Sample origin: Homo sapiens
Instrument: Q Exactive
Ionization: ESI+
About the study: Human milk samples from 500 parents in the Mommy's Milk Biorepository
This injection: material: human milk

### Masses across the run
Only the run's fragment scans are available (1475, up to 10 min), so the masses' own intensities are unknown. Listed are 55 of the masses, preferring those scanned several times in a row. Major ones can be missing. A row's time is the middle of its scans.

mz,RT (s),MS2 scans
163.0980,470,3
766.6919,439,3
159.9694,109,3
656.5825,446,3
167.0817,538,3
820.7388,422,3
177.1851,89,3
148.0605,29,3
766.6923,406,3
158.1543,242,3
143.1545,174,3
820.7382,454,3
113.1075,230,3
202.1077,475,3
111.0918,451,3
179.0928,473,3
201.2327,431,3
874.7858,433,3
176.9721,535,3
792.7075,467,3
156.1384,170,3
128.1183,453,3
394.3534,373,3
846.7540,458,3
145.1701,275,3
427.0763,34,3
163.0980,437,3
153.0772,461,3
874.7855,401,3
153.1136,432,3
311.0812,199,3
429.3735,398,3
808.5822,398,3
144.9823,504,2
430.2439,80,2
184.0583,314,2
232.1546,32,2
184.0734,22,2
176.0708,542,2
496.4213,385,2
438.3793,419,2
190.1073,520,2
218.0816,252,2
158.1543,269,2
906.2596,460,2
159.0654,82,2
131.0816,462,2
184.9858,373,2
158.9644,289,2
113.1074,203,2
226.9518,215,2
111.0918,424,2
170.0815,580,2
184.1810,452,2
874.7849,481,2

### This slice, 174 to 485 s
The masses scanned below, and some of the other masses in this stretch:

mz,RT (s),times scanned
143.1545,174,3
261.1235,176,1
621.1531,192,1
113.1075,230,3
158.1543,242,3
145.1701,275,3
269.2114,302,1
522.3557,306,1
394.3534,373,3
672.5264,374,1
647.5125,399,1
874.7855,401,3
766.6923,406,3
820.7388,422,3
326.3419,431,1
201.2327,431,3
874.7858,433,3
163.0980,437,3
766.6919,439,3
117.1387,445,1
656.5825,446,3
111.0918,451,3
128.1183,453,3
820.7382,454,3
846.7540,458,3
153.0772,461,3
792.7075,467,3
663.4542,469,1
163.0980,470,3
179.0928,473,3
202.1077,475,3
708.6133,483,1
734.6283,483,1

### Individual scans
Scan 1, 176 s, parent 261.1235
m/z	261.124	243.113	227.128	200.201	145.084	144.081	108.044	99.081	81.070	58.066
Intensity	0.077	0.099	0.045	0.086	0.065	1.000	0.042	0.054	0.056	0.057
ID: Ion C14H17N2O3+, likely [M+H]+ of C14H16N2O3; structure open. Estimated probability 0.94. Class: Indoles and derivatives.
Peak formulas, by exact mass: 261.124 = C14H17N2O3+ (precursor); 243.113 = C14H15N2O2+ (loss of H2O); 144.081 = C10H10N+; 108.044 = C6H6NO+; 99.081 = C6H11O+; 81.070 = C6H9+; 58.066 = C3H8N+

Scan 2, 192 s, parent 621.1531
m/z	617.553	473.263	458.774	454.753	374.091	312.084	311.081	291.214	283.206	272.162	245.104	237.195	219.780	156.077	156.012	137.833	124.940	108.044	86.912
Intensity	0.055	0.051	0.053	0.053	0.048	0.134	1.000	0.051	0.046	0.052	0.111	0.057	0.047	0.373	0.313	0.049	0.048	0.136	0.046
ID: Composition C24H29N8O8S2+; not identified further. Estimated probability 0.98.
Peak formulas, by exact mass: 272.162 = C13H18N7+; 156.077 = C6H10N3O2+; 156.012 = C6H6NO2S+; 108.044 = C6H6NO+

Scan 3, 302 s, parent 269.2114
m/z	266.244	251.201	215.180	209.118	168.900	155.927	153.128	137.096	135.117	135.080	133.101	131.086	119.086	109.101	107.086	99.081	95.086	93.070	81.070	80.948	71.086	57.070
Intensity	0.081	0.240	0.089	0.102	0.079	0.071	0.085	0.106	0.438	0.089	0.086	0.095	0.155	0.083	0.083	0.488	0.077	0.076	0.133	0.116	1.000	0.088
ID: Composition C16H29O3+; not identified further. Estimated probability 0.97.
Peak formulas, by exact mass: 251.201 = C16H27O2+ (loss of H2O); 215.180 = C16H23+ (loss of 3 H2O); 153.128 = C10H17O+; 137.096 = C9H13O+; 135.117 = C10H15+; 135.080 = C9H11O+; 133.101 = C10H13+; 131.086 = C10H11+; 119.086 = C9H11+; 109.101 = C8H13+; 107.086 = C8H11+; 99.081 = C6H11O+; 95.086 = C7H11+; 93.070 = C7H9+; 81.070 = C6H9+; 71.086 = C5H11+; 57.070 = C4H9+

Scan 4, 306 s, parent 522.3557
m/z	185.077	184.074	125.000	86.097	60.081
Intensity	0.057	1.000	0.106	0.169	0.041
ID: Composition C26H53NO7P+; not identified further. Estimated probability 1.00. Class: Glycerophospholipids.
Peak formulas, by exact mass: 184.074 = C5H15NO4P+; 125.000 = C2H6O4P+; 86.097 = C5H12N+; 60.081 = C3H10N+

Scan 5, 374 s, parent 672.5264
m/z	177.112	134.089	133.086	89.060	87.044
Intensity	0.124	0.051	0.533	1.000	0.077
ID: Ion C34H74NO11+, likely [M+NH4]+ of C34H70O11; structure open. Estimated probability 0.90.
Chance of each structure for C34H70O11 [M+NH4]+: CCCCCCCCCCCCCCOCCOCCOCCOCCOCCOCCOCCOCCOCCOCCO: 0.28; CCCCCCCCCCCCC(C)OCCOCCOCCOCCOCCOCCOCCOCCOCCOCCO (in silico): 0.05; something else: 0.67
Peak formulas, by exact mass: 177.112 = C8H17O4+; 133.086 = C6H13O3+; 89.060 = C4H9O2+; 87.044 = C4H7O2+

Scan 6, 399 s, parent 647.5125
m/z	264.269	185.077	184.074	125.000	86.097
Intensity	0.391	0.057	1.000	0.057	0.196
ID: sphingomyelin; SM 30:1;O2; C35H71N2O6P; [M+H]+.
Peak formulas, by exact mass: 264.269 = C18H34N+; 184.074 = C5H15NO4P+; 125.000 = C2H6O4P+; 86.097 = C5H12N+

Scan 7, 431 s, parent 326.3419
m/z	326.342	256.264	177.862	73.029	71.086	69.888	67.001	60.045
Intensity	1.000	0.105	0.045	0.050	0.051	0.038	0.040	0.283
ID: Composition C21H44NO+; not identified further. Estimated probability 0.99.
Chance of each structure for C21H43NO [M+H]+: N-nonadecylacetamide, CCCCCCCCCCCCCCCCCCCNC(C)=O: 0.14; something else: 0.86
Peak formulas, by exact mass: 326.342 = C21H44NO+ (precursor); 256.264 = C16H34NO+ (loss of C5H10); 71.086 = C5H11+; 60.045 = C2H6NO+

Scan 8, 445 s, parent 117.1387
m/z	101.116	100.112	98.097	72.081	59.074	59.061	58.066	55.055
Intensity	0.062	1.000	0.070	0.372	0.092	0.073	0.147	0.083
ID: Ion C6H17N2+, likely [M+H]+ of C6H16N2; structure open. Estimated probability 0.95. Class: Organonitrogen compounds.
Peak formulas, by exact mass: 100.112 = C6H14N+ (loss of NH3); 72.081 = C4H10N+ (loss of C2H7N); 59.061 = C2H7N2+ (loss of C4H10); 58.066 = C3H8N+ (loss of C3H9N); 55.055 = C4H7+

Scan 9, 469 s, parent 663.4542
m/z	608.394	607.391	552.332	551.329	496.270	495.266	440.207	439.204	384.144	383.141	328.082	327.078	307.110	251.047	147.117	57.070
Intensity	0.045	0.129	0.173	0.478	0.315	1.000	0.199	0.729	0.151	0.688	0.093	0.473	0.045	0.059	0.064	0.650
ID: C42H63O4P, [M+H]+: Tris(2,4-di-tert-butylphenyl)phosphate or an isomer (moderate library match). CC(C)(C)c1ccc(OP(=O)(Oc2ccc(C(C)(C)C)cc2C(C)(C)C)Oc2ccc(C(C)(C)C)cc2C(C)(C)C)c(C(C)(C)C)c1. (Organic phosphoric acids and derivatives).
Peak formulas, by exact mass: 607.391 = C38H56O4P+ (loss of C4H8); 551.329 = C34H48O4P+; 495.266 = C30H40O4P+; 439.204 = C26H32O4P+; 383.141 = C22H24O4P+; 327.078 = C18H16O4P+

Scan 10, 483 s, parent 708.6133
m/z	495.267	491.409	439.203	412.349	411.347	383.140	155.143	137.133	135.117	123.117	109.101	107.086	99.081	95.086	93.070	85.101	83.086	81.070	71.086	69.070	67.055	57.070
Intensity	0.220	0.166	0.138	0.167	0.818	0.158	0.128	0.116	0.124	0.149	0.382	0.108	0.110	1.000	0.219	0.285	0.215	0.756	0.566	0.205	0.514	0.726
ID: Ion C43H82NO6+, likely [M+NH4]+ of C43H78O6; structure open. Estimated probability 0.98. Class: Glycerolipids.
Peak formulas, by exact mass: 491.409 = C31H55O4+; 411.347 = C25H47O4+; 155.143 = C10H19O+; 137.133 = C10H17+; 135.117 = C10H15+; 123.117 = C9H15+; 109.101 = C8H13+; 107.086 = C8H11+; 99.081 = C6H11O+; 95.086 = C7H11+; 93.070 = C7H9+; 85.101 = C6H13+; 83.086 = C6H11+; 81.070 = C6H9+; 71.086 = C5H11+; 69.070 = C5H9+; 67.055 = C5H7+; 57.070 = C4H9+

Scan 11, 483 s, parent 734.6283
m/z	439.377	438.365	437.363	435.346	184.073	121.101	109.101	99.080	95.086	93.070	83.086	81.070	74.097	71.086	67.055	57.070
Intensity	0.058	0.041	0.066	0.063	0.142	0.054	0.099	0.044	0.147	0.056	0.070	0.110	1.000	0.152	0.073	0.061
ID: Composition C45H84NO6+; not identified further. Estimated probability 0.97. Class: Glycerolipids.
Peak formulas, by exact mass: 437.363 = C27H49O4+; 435.346 = C27H47O4+; 121.101 = C9H13+; 109.101 = C8H13+; 99.080 = C6H11O+; 95.086 = C7H11+; 93.070 = C7H9+; 83.086 = C6H11+; 81.070 = C6H9+; 71.086 = C5H11+; 67.055 = C5H7+; 57.070 = C4H9+

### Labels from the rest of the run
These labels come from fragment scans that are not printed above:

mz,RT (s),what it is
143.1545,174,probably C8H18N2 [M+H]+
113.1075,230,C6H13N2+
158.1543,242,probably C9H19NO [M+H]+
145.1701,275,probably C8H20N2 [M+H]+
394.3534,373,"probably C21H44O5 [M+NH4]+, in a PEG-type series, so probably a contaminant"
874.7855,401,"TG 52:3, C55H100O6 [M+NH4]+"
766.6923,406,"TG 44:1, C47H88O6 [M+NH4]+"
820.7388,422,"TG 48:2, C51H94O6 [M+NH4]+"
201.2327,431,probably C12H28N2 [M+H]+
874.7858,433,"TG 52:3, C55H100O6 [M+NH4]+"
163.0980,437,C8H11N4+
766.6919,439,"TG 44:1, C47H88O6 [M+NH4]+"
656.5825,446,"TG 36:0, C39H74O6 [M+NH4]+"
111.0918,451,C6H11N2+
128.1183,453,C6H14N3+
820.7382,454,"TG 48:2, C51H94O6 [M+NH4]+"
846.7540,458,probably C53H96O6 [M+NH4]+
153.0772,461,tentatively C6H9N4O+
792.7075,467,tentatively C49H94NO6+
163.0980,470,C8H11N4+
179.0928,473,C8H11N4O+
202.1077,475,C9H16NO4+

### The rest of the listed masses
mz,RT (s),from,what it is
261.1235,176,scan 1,probably C14H16N2O3 [M+H]+
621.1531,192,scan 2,C24H29N8O8S2+
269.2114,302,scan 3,C16H29O3+
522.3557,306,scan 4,C26H53NO7P+
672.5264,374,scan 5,"probably C34H70O11 [M+NH4]+, in a PEG-type series, so probably a contaminant"
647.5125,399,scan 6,"SM 30:1;O2, C35H71N2O6P [M+H]+"
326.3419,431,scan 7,C21H44NO+
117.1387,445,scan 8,probably C6H16N2 [M+H]+
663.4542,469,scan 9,"tentatively Tris(2,4-di-tert-butylphenyl)phosphate or an isomer, C42H63O4P [M+H]+, usually a lab contaminant"
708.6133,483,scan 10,probably C43H78O6 [M+NH4]+
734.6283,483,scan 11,C45H84NO6+